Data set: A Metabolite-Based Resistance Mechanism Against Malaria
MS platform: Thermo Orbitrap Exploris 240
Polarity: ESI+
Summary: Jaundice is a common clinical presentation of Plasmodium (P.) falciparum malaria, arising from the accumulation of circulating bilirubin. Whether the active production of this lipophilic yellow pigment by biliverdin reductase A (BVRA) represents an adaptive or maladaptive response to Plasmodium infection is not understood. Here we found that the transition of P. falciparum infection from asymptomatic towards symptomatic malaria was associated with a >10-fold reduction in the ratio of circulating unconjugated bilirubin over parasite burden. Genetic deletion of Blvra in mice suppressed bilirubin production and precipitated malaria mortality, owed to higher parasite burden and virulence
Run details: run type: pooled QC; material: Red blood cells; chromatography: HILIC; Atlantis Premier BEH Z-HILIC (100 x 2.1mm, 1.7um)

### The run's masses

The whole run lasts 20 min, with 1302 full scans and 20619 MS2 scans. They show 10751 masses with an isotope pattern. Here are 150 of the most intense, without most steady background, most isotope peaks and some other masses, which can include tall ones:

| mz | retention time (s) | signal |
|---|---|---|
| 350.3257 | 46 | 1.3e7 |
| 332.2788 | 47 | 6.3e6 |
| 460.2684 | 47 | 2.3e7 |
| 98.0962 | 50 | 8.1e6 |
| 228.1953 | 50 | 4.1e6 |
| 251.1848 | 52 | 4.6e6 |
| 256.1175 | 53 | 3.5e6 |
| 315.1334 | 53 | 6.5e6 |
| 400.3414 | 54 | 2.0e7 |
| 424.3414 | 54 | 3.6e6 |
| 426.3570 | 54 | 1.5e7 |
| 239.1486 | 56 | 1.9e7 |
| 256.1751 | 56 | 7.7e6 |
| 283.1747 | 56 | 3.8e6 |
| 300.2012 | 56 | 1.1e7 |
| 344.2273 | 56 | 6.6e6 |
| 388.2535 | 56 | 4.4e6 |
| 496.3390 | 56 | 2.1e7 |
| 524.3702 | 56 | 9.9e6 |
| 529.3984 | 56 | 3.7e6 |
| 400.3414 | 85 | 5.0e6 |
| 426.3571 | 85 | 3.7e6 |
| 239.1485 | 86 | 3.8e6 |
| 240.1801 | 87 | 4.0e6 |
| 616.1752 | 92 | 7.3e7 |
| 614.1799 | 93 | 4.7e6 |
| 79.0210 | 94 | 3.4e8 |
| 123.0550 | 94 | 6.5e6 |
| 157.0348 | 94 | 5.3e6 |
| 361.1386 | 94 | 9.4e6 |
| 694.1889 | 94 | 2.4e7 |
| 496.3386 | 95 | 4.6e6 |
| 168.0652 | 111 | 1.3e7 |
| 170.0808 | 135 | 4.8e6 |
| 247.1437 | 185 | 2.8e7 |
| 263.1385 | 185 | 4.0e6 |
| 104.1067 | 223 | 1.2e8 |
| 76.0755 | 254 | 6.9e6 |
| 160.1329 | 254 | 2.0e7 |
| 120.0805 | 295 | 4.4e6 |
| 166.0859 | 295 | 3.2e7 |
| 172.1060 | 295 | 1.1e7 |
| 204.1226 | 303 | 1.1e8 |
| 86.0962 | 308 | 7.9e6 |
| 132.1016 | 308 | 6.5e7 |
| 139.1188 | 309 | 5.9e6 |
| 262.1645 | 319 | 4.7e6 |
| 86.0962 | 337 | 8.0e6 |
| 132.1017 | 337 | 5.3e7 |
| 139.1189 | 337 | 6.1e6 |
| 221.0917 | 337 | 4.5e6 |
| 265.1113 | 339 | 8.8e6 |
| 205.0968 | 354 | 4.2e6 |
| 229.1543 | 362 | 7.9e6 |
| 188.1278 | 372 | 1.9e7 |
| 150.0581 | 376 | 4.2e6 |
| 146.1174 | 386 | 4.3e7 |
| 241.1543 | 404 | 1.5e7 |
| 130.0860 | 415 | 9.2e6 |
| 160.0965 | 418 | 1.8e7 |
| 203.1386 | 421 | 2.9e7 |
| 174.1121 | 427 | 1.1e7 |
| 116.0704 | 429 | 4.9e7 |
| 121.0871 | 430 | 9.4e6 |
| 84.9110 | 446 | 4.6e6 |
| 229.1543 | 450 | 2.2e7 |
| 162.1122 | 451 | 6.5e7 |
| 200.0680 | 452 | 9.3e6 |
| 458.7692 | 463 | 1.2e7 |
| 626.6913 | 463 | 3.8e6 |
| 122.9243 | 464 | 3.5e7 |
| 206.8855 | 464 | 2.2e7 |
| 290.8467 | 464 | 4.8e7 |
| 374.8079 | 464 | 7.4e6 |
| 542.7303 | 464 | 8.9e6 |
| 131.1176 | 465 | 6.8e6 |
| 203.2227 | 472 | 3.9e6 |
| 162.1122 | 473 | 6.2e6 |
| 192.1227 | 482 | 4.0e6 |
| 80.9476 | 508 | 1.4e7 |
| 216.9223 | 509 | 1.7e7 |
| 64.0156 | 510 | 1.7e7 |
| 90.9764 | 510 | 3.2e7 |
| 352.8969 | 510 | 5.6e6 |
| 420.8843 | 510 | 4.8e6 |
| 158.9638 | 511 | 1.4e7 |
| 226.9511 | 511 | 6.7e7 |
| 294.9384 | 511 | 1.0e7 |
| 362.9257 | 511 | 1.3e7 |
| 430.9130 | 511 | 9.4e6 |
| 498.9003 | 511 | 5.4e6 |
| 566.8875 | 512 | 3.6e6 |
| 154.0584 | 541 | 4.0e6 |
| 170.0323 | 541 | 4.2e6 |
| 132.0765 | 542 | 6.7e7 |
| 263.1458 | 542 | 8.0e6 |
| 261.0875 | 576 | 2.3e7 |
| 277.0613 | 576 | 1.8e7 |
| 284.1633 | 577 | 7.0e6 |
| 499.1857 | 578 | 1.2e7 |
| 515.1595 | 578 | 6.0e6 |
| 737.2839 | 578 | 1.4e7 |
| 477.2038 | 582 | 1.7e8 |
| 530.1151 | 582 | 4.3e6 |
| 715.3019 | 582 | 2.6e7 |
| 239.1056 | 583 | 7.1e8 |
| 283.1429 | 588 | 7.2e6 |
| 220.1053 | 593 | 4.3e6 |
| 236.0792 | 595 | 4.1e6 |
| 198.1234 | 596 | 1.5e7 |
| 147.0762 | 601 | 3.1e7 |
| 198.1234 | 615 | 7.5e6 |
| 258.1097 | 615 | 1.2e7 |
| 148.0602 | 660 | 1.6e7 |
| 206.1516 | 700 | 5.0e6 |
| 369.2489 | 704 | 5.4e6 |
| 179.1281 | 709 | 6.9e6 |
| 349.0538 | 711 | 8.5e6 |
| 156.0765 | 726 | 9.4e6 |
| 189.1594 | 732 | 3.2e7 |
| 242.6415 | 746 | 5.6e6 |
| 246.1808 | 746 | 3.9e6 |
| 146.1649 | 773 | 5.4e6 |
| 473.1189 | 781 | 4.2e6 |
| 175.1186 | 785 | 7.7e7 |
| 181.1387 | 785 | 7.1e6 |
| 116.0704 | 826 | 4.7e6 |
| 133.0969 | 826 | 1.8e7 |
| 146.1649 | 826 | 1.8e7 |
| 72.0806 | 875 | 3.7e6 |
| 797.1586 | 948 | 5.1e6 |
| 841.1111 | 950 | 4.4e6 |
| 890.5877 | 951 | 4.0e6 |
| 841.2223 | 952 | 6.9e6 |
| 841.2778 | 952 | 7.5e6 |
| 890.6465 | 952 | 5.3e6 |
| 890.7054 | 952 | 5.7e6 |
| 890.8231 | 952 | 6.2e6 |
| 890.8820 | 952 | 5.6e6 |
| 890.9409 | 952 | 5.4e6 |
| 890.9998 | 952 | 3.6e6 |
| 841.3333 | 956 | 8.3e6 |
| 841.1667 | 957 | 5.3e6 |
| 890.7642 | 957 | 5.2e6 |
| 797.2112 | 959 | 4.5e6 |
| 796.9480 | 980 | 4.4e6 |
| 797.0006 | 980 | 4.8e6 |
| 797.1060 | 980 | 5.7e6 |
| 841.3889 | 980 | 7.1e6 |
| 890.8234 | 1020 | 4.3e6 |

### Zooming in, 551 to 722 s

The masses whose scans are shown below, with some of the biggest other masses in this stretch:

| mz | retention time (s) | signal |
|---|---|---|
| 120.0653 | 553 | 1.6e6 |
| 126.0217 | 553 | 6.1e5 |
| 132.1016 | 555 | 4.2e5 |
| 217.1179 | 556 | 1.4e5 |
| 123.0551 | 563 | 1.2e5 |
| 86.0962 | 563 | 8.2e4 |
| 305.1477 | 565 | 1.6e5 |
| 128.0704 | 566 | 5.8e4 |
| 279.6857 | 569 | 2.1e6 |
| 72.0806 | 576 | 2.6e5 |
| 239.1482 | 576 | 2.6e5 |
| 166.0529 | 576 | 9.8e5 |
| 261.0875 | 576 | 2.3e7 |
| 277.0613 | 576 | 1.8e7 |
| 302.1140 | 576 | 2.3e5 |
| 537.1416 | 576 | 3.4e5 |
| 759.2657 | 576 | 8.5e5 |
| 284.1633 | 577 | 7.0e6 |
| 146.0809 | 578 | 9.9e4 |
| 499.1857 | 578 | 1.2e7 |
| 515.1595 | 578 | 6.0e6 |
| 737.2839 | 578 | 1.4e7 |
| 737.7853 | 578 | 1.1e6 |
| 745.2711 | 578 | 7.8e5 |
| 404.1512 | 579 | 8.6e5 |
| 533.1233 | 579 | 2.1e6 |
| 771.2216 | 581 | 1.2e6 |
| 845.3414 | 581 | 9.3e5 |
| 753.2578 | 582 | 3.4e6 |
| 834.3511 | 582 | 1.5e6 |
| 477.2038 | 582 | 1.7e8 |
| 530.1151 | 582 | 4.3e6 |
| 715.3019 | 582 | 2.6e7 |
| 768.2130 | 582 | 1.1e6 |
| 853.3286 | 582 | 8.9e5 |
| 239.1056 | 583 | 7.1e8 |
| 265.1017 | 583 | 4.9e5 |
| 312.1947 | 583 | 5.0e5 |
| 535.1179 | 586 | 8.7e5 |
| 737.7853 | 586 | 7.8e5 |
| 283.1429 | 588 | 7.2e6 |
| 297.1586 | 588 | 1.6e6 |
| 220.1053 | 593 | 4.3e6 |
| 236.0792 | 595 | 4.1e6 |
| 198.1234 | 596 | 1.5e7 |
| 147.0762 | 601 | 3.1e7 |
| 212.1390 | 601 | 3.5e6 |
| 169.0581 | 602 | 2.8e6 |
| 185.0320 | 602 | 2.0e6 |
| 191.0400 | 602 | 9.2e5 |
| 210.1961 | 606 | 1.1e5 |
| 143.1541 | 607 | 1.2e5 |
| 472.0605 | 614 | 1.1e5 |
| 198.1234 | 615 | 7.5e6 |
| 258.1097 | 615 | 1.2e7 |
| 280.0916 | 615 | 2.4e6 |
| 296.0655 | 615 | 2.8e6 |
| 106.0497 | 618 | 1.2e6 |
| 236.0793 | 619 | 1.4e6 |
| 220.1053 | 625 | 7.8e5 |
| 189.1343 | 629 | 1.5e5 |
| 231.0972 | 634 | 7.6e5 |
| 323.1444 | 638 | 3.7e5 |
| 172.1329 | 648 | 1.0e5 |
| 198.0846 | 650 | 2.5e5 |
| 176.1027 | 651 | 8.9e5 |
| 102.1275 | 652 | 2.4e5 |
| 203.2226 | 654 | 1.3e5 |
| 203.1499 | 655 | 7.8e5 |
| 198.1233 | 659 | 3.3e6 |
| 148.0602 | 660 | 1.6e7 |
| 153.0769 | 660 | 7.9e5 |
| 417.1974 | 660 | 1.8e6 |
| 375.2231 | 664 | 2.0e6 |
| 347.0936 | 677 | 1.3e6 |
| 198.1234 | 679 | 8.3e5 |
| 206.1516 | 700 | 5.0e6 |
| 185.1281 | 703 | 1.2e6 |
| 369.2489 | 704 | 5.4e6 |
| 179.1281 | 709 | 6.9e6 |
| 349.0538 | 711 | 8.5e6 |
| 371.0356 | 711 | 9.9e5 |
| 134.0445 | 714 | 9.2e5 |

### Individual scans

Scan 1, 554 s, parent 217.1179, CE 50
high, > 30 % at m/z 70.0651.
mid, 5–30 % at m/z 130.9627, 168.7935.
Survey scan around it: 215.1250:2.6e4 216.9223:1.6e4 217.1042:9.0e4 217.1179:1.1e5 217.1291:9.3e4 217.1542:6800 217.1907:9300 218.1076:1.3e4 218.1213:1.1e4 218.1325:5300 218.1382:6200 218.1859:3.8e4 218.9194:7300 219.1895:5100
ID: The ion is C9H17N2O4+. Confidence 1.00. Class: Carboxylic acids and derivatives.
Annotated peaks: 70.0651: C4H8N+
Structure candidates for C9H16N2O4 [M+H]+, most likely first: 2,5-Bis(acetylamino)pentanoic acid, CC(=O)NCCCC(NC(C)=O)C(=O)O: 0.31 | not listed: 0.69

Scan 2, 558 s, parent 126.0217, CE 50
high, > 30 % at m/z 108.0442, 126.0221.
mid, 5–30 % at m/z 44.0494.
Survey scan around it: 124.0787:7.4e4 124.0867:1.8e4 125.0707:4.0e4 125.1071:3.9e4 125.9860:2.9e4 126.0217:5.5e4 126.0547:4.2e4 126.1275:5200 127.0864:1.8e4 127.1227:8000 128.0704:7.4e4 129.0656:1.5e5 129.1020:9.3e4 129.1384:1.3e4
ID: The ion is C2H8NO3S+. A better scan would help confirm this. The spectrum may be mixed.

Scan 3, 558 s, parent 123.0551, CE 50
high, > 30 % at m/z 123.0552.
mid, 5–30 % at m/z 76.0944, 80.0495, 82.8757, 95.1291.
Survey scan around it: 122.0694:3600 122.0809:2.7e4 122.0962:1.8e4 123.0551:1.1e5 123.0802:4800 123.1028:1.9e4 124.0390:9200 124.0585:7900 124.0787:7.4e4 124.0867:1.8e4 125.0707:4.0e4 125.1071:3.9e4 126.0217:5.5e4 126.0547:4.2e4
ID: C6H7N2O+; most likely C6H6N2O as [M+H]+. No structure assigned.

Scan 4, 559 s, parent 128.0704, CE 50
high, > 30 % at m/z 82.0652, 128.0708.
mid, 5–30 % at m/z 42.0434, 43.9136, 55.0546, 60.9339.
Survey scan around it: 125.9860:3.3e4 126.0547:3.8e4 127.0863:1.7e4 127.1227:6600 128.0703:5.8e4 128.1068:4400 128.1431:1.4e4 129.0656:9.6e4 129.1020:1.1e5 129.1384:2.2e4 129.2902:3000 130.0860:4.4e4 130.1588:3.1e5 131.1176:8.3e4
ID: C6H10NO2+; most likely C6H9NO2 as [M+H]+. No structure assigned. Confidence 0.78.
Annotated peaks: 55.0546: C4H7+ (loss of C2H3NO2) | 82.0652: C5H8N+ (loss of CH2O2) | 128.0708: precursor
Structure candidates for C6H9NO2 [M+H]+, most likely first: 2,3,4,5-tetrahydropyridine-2-carboxylic acid, O=C(O)C1CCCC=N1: 0.28 | 4-Methylene-proline, C=C1CNC(C(=O)O)C1: 0.10 | [(2R)-4-methylidenepyrrolidin-2-yl] formate, C=C1CNC(OC=O)C1: 0.07 | Baikiain, O=C(O)C1CC=CCN1: 0.03 | not listed: 0.52

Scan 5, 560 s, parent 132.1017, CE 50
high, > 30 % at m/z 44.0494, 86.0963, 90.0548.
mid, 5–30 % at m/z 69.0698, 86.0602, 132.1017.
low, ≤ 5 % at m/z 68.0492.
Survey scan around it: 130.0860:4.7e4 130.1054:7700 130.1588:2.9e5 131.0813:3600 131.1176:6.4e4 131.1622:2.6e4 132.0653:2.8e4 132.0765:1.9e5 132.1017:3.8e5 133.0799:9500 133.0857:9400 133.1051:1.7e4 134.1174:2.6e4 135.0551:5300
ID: Likely Leucine, CC(C)CC(N)C(=O)O or a close isomer (C6H13NO2, [M+H]+). Confidence 0.80.
Annotated peaks: 44.0494: C2H6N+ (loss of C4H8O2) | 69.0698: C5H9+ (loss of CH5NO2) | 86.0602: C4H8NO+ (loss of C2H6O) | 86.0963: C5H12N+ (loss of CH2O2) | 90.0548: C3H8NO2+ (loss of C3H6) | 132.1017: precursor

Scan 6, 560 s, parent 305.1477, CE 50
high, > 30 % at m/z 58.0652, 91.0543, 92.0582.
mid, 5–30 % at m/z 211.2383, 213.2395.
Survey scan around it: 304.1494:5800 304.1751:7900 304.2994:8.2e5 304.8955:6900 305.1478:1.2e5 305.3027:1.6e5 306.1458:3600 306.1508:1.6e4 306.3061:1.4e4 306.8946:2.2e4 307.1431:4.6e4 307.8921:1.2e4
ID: Small ions: 91.0543 C7H7+, 58.0652 C3H8N+. Often a marker: 91.0543 (benzyl or tropylium); isomers are possible. No confident formula. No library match. The spectrum may be mixed.

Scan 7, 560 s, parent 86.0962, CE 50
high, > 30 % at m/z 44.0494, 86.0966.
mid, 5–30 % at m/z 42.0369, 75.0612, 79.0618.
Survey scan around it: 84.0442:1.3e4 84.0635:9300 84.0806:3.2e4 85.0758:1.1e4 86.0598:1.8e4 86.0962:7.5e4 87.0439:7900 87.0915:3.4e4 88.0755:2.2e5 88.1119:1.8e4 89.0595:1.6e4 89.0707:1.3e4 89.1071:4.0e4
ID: The ion is C5H12N+. Possibly formed in the source.

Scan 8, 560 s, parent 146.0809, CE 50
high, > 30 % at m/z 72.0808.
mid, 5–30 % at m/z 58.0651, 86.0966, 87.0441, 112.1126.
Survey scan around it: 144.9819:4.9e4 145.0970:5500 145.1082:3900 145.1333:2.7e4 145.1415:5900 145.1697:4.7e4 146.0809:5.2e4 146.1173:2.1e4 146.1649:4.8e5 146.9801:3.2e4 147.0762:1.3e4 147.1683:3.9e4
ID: C6H12NO3+; most likely C6H11NO3 as [M+H]+. No structure assigned. Confidence 0.84. The spectrum may be mixed.
Annotated peaks: 58.0651: C3H8N+ (loss of C3H4O3) | 72.0808: C4H10N+ (loss of C2H2O3) | 87.0441: C4H7O2+ (loss of C2H5NO)

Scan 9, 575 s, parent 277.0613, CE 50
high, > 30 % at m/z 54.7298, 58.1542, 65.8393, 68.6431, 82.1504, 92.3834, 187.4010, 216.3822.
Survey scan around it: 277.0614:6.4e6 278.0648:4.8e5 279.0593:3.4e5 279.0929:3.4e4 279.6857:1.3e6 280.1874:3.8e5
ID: The ion is C8H18KN2O4S+. This ion alone may not settle the call. Much of the strong signal is not assigned to this ion.

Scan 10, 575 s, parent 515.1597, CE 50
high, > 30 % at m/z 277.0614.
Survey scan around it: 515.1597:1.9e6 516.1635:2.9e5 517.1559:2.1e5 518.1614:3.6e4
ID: Elutes with scan 9, and together they fit one molecule, C8H18N2O4S, as [M+K]+ there and [2M+K]+ here. So this ion is probably C16H36KN4O8S2+.

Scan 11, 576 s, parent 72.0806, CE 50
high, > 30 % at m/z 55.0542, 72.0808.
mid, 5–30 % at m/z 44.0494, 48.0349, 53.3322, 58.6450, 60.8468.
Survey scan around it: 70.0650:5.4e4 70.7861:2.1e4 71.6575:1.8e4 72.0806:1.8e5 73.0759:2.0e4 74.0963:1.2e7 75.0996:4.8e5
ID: C4H10N+; most likely C4H9N as [M+H]+. No structure assigned. Confidence 0.85.
Annotated peaks: 44.0494: C2H6N+ (loss of C2H4) | 55.0542: C4H7+ (loss of NH3) | 72.0808: precursor
Structure candidates for C4H9N [M+H]+, most likely first: Pyrrolidine, C1CCNC1: 0.18 | not listed: 0.82

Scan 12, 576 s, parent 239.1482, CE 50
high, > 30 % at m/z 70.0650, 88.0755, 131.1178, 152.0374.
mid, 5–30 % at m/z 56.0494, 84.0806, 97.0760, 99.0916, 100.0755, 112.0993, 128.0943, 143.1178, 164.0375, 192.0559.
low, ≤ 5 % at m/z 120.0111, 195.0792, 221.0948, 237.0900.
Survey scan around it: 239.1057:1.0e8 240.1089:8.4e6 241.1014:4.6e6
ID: Small ions: 143.1178 C7H15N2O+, 131.1178 C6H15N2O+, 100.0755 C5H10NO+, 99.0916 C5H11N2+, 97.0760 C5H9N2+, 88.0755 C4H10NO+, 84.0806 C5H10N+, 70.0650 C4H8N+, 56.0494 C3H6N+. Often a marker: 84.0806 (lysine or pipecolate immonium), 70.0650 (proline immonium); isomers are possible. No confident formula. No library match. The spectrum may be mixed.

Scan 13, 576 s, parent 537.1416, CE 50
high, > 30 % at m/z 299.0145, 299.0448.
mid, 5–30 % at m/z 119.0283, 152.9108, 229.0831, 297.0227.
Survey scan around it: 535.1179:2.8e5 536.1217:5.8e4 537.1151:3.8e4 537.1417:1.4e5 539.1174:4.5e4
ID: Tentative composition C16H35KN4NaO8S2+. This ion alone may not settle the call. Confidence 0.85.
Annotated peaks: 152.9108: C3KNS2+• | 297.0227: C8H18KO5S2+ | 299.0448: C5H16N4NaO5S2+

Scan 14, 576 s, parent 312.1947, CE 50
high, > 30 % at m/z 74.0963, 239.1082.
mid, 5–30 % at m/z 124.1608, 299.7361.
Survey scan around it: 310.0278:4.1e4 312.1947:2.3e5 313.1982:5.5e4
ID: Tentative composition C20H26NO2+. A better scan would help confirm this. Confidence 0.88.
Annotated peaks: 74.0963: C4H12N+
Structure candidates for C20H25NO2 [M+H]+, most likely first: 4-(diethylamino)-2,2-diphenylbutanoic acid, CCN(CC)CCC(C(=O)O)(c1ccccc1)c1ccccc1: 0.12 | not listed: 0.88

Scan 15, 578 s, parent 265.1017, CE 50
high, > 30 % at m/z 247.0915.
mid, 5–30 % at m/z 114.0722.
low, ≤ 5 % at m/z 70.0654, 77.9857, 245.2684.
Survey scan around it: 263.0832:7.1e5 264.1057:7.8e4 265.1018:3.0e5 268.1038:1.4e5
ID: Losses from the precursor: H2O to 247.0915. No confident formula. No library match.

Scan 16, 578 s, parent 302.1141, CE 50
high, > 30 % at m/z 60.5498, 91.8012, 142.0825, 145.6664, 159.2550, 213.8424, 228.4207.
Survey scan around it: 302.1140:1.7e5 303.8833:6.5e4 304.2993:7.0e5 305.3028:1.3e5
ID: Tentative composition C10H21N3NaO4S+. This ion alone may not settle the call. Much of the strong signal is not assigned to this ion.

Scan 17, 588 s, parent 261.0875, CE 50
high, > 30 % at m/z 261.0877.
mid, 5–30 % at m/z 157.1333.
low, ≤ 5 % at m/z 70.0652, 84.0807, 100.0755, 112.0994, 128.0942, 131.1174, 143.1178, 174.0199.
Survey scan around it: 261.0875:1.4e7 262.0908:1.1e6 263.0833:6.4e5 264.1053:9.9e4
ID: This mass peaks at the same time as that of scan 9, and together they fit one molecule, C8H18N2O4S, as [M+K]+ there and [M+Na]+ here. 4-(2-Hydroxyethyl)-1-piperazineethanesulfonic acid, O=S(=O)(O)CCN1CCN(CCO)CC1; C8H18N2O4S, [M+Na]+. No standard was run. Confidence 0.98.
Annotated peaks: 70.0652: C4H8N+ | 84.0807: C5H10N+ | 100.0755: C5H10NO+ | 131.1174: C6H15N2O+ | 143.1178: C7H15N2O+ | 157.1333: C8H17N2O+ | 174.0199: C4H9NNaO3S+ (loss of C4H9NO) | 261.0877: precursor
Structure candidates for C8H18N2O4S [M+Na]+, most likely first: 4-(2-Hydroxyethyl)-1-piperazineethanesulfonic acid, O=S(=O)(O)CCN1CCN(CCO)CC1: 0.98 | not listed: 0.02

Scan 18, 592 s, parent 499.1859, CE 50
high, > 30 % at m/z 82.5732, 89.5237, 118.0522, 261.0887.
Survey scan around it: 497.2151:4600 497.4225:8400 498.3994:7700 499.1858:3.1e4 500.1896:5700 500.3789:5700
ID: Comes out with scan 17, and together they fit one molecule, C8H18N2O4S, as [M+Na]+ there and [2M+Na]+ here. 4-(2-Hydroxyethyl)-1-piperazineethanesulfonic acid, O=S(=O)(O)CCN1CCN(CCO)CC1; C8H18N2O4S, [2M+Na]+. No standard was run. This ion alone may not settle the call. Confidence 0.91.
Annotated peaks: 118.0522: C7H6N2+•

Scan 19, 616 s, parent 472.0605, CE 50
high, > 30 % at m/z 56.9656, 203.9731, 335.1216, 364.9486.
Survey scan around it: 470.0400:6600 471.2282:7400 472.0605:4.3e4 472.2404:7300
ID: Likely inorganic or metal-containing ion. Confidence 0.65.

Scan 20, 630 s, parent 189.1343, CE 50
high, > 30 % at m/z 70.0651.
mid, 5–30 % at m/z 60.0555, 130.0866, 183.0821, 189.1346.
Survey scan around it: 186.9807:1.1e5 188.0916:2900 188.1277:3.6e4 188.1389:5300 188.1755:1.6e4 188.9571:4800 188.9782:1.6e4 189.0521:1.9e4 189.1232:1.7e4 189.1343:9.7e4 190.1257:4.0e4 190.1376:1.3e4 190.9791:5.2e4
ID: C7H17N4O2+; most likely C7H16N4O2 as [M+H]+. No structure assigned. Confidence 0.99. Class: Carboxylic acids and derivatives.
Annotated peaks: 70.0651: C4H8N+ | 130.0866: C6H12NO2+ (loss of CH5N3) | 189.1346: precursor
Structure candidates for C7H16N4O2 [M+H]+, most likely first: Arginine methyl ester, COC(=O)C(N)CCCN=C(N)N: 0.22 | not listed: 0.78

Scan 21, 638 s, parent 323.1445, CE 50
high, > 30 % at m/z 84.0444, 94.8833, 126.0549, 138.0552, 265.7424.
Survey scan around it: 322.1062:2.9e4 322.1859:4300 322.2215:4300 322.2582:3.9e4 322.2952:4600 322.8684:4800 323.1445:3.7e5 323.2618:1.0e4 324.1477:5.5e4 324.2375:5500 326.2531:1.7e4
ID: C12H23N2O8+; most likely C12H22N2O8 as [M+H]+. No structure assigned. Confidence 0.90. Class: Organooxygen compounds.
Annotated peaks: 84.0444: C4H6NO+ | 126.0549: C6H8NO2+ | 138.0552: C7H8NO2+
Structure candidates for C12H22N2O8 [M+H]+, most likely first: 3-O-(N-acetyl-glucosaminyl)-threonine, CC(=O)NC1C(OC(C)C(N)C(=O)O)OC(CO)C(O)C1O: 0.47 | CC(=O)NCC(O)OC1C(O)C(CO)OC(O)C1NC(C)=O: 0.12 | CC(=O)NC1C(NC(C(=O)O)C(C)O)OC(CO)C(O)C1O: 0.04 | CC(=O)NC1C(OCCOOC=CN)OC(CO)C(O)C1O: 0.04 | not listed: 0.33

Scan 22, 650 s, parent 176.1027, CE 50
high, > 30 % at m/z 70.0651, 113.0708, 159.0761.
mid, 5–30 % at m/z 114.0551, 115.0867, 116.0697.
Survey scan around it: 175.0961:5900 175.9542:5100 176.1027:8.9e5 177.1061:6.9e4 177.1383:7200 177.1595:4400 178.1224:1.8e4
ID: Neutral formula C6H13N3O3 ([M+H]+); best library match Citrulline, SMILES NC(=O)NCCCC(N)C(=O)O.
Annotated peaks: 70.0651: C4H8N+ | 113.0708: C5H9N2O+ (loss of CH5NO2) | 114.0551: C5H8NO2+ (loss of CH6N2O) | 115.0867: C5H11N2O+ (loss of CH3NO2) | 116.0697: C5H10NO2+ (loss of CH4N2O) | 159.0761: C6H11N2O3+ (loss of NH3)

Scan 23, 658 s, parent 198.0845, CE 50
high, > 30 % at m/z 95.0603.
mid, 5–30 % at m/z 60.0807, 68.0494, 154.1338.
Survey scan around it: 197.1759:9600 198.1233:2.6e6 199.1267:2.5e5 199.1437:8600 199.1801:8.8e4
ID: Elutes with scan 22, and the two masses fit one molecule, C6H13N3O3, as [M+H]+ there and [M+Na]+ here. Likely Citrulline, NC(=O)NCCCC(N)C(=O)O (C6H13N3O3, [M+Na]+). This ion alone may not settle the call. Confidence 0.74. The spectrum may be mixed.
Annotated peaks: 60.0807: C3H10N+ | 68.0494: C4H6N+ | 95.0603: C5H7N2+

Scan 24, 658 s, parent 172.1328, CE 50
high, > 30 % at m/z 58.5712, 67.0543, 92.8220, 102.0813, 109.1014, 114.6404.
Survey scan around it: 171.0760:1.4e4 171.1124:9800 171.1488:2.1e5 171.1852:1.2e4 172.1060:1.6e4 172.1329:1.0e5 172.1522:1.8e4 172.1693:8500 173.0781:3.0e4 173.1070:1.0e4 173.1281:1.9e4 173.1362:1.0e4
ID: The ion is C9H18NO2+. Much of the strong signal is not assigned to this ion.

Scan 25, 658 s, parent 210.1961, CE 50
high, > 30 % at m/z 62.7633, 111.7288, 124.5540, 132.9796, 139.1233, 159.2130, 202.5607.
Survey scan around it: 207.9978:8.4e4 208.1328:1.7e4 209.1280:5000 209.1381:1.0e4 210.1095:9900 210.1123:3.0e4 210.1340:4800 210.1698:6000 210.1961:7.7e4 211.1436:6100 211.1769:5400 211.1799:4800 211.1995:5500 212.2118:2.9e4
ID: The ion is C12H24N3+. A better scan would help confirm this. Much of the strong signal is not assigned to this ion.

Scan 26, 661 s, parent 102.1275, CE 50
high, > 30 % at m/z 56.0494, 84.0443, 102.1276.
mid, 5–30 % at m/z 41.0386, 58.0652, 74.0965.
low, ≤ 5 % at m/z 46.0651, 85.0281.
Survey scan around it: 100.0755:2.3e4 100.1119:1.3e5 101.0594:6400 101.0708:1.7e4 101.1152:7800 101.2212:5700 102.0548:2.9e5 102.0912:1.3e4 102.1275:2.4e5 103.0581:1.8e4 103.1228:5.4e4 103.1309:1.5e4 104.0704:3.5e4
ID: The ion is C6H16N+. The spectrum may be mixed.

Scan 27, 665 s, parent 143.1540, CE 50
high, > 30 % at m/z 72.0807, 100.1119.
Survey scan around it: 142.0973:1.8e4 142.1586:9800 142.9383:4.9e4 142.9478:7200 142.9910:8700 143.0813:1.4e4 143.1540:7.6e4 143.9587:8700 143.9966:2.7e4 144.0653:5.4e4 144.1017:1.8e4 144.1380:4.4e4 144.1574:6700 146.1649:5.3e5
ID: The ion is C8H19N2+. Confidence 1.00. The spectrum may be mixed.
Annotated peaks: 72.0807: C4H10N+ (loss of C4H9N) | 100.1119: C6H14N+ (loss of C2H5N)

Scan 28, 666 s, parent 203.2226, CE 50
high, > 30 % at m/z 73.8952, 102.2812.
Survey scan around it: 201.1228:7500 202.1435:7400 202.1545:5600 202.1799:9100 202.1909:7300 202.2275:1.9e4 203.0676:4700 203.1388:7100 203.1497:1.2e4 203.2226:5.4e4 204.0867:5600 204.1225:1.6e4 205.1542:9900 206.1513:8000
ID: The ion is C10H27N4+. A better scan would help confirm this. Much of the strong signal is not assigned to this ion.

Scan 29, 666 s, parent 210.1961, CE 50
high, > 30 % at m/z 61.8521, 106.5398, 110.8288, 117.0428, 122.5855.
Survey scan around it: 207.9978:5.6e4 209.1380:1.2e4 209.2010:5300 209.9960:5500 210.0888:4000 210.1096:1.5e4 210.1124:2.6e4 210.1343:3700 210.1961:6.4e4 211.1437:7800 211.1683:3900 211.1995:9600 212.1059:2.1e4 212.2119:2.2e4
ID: Tentative composition C12H24N3+. A better scan would help confirm this. Much of the strong signal is not assigned to this ion.

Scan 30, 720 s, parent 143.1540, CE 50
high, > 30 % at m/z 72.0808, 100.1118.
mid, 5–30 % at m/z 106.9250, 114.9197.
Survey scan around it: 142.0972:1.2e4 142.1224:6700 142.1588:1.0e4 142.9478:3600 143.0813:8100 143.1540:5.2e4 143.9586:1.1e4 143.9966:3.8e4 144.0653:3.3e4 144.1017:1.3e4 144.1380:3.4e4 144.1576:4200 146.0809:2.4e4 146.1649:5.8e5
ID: C8H19N2+; most likely C8H18N2 as [M+H]+. No structure assigned. Confidence 0.87.
Annotated peaks: 72.0808: C4H10N+ (loss of C4H9N) | 100.1118: C6H14N+ (loss of C2H5N)

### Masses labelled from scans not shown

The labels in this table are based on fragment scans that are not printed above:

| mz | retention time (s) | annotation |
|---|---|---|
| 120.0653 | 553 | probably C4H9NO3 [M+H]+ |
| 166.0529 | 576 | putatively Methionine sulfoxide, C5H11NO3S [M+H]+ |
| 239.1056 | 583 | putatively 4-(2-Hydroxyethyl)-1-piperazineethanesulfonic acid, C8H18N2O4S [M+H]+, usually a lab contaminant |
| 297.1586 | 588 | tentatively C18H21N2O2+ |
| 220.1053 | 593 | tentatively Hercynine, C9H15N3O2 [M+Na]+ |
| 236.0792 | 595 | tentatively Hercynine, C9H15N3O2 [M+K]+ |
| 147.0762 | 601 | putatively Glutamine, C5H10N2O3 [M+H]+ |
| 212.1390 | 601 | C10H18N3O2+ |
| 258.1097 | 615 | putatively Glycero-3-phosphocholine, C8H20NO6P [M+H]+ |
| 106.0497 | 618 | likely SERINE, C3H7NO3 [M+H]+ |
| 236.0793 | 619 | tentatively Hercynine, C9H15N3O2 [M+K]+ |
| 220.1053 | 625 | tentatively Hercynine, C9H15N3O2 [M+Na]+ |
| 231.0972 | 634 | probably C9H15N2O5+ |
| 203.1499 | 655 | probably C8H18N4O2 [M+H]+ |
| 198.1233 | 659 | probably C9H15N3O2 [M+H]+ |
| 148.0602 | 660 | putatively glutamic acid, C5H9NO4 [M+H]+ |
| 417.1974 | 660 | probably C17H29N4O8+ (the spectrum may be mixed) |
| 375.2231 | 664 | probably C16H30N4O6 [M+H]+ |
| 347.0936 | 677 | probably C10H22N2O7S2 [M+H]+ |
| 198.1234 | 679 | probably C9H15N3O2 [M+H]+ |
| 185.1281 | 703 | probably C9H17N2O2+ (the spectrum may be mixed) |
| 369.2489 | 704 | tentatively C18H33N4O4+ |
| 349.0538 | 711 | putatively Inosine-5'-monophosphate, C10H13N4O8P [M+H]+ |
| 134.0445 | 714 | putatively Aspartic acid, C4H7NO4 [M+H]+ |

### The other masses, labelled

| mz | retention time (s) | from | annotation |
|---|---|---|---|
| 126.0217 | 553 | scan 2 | probably C2H8NO3S+ (the spectrum may be mixed) |
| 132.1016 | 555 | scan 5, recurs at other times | likely Leucine or an isomer, C6H13NO2 [M+H]+ (perhaps background, or a peak's tail) |
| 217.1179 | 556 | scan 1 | C9H17N2O4+ |
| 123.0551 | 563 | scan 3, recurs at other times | probably C6H6N2O [M+H]+ (perhaps background, or a peak's tail) |
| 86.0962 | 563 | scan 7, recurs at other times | probably C5H12N+ (perhaps background, or a peak's tail) |
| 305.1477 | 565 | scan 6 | unassigned |
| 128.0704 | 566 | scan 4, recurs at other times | probably C6H9NO2 [M+H]+ (perhaps background, or a peak's tail) |
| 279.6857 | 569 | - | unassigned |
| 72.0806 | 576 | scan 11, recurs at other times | probably C4H9N [M+H]+ (perhaps background, or a peak's tail) |
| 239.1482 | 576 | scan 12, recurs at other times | unassigned (perhaps background, or a peak's tail) |
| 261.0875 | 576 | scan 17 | 4-(2-Hydroxyethyl)-1-piperazineethanesulfonic acid, C8H18N2O4S [M+Na]+, usually a lab contaminant |
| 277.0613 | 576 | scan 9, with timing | probably [M+K]+ of the molecule that gives 261.0875 (C8H18N2O4S), usually a lab contaminant |
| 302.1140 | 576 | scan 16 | tentatively C10H21N3NaO4S+ (the spectrum may be mixed) |
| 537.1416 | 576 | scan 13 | tentatively C16H35KN4NaO8S2+ |
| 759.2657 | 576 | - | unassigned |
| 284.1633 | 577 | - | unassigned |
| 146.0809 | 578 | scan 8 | probably C6H11NO3 [M+H]+ (the spectrum may be mixed) |
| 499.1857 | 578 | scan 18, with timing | probably [2M+Na]+ of the molecule that gives 261.0875 (C8H18N2O4S), usually a lab contaminant |
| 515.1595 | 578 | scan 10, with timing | probably [2M+K]+ of the molecule that gives 261.0875 (C8H18N2O4S), usually a lab contaminant |
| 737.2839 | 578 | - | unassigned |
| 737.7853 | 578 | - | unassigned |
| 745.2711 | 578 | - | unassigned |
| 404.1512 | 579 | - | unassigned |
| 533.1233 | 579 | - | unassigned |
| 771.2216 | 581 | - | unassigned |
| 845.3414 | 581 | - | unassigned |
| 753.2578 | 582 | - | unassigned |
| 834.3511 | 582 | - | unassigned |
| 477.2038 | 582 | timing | probably [2M+H]+ of the molecule that gives 239.1056 (C8H18N2O4S), usually a lab contaminant |
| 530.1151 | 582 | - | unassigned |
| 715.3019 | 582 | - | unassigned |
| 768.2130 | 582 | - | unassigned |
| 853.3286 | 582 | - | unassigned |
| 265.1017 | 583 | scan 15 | unassigned |
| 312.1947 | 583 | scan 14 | tentatively C20H26NO2+ |
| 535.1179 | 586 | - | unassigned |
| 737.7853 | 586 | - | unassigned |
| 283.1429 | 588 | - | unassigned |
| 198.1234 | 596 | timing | probably [M+H]+ of the molecule that gives 236.0792 (tentatively Hercynine) |
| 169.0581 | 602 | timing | probably [M+Na]+ of the molecule that gives 147.0762 (putatively Glutamine) |
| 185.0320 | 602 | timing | probably [M+K]+ of the molecule that gives 147.0762 (putatively Glutamine) |
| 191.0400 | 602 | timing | probably [M+2Na-H]+ of the molecule that gives 147.0762 (putatively Glutamine) |
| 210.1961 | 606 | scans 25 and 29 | probably C12H24N3+ (the spectrum may be mixed) |
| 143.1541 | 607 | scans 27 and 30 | probably C8H18N2 [M+H]+ |
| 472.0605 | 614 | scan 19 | probably an inorganic or metal-containing ion |
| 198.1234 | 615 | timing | probably [M+H]+ of the molecule that gives 236.0793 (tentatively Hercynine) |
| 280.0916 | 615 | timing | probably [M+Na]+ of the molecule that gives 258.1097 (putatively Glycero-3-phosphocholine) |
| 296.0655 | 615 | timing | probably [M+K]+ of the molecule that gives 258.1097 (putatively Glycero-3-phosphocholine) |
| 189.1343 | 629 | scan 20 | probably C7H16N4O2 [M+H]+ |
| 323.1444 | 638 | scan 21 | probably C12H22N2O8 [M+H]+ |
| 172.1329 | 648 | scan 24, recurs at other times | probably C9H18NO2+ (the spectrum may be mixed) (perhaps background, or a peak's tail) |
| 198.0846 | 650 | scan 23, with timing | probably [M+Na]+ of the molecule that gives 176.1027 (putatively Citrulline) |
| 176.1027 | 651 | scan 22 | putatively Citrulline, C6H13N3O3 [M+H]+ |
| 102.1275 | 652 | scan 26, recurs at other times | probably C6H16N+ (the spectrum may be mixed) (perhaps background, or a peak's tail) |
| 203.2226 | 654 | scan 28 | probably C10H27N4+ (the spectrum may be mixed) |
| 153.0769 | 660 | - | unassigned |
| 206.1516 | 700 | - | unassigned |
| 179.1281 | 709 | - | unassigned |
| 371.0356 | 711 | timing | probably [M+Na]+ of the molecule that gives 349.0538 (putatively Inosine-5'-monophosphate) |

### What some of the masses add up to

- At 576 s, 4 masses probably come from one molecule, 4-(2-Hydroxyethyl)-1-piperazineethanesulfonic acid (C8H18N2O4S), usually a lab contaminant: 261.0875 [M+Na]+, 277.0613 [M+K]+, 499.1857 [2M+Na]+ and 515.1595 [2M+K]+.
- At 583 s, 2 masses probably come from one molecule, putatively 4-(2-Hydroxyethyl)-1-piperazineethanesulfonic acid (C8H18N2O4S), usually a lab contaminant: 239.1056 [M+H]+ and 477.2038 [2M+H]+.
- At 595 s, 2 masses probably come from one molecule, tentatively Hercynine (C9H15N3O2): 236.0792 [M+K]+ and 198.1234 [M+H]+.
- At 601 s, 4 masses probably come from one molecule, putatively Glutamine (C5H10N2O3): 147.0762 [M+H]+, 169.0581 [M+Na]+, 185.0320 [M+K]+ and 191.0400 [M+2Na-H]+.
- At 615 s, 3 masses probably come from one molecule, putatively Glycero-3-phosphocholine (C8H20NO6P): 258.1097 [M+H]+, 280.0916 [M+Na]+ and 296.0655 [M+K]+.
- At 619 s, 2 masses probably come from one molecule, tentatively Hercynine (C9H15N3O2): 236.0793 [M+K]+ and 198.1234 [M+H]+.
- At 651 s, 2 masses probably come from one molecule, putatively Citrulline (C6H13N3O3): 176.1027 [M+H]+ and 198.0846 [M+Na]+.
- At 711 s, 2 masses probably come from one molecule, putatively Inosine-5'-monophosphate (C10H13N4O8P): 349.0538 [M+H]+ and 371.0356 [M+Na]+.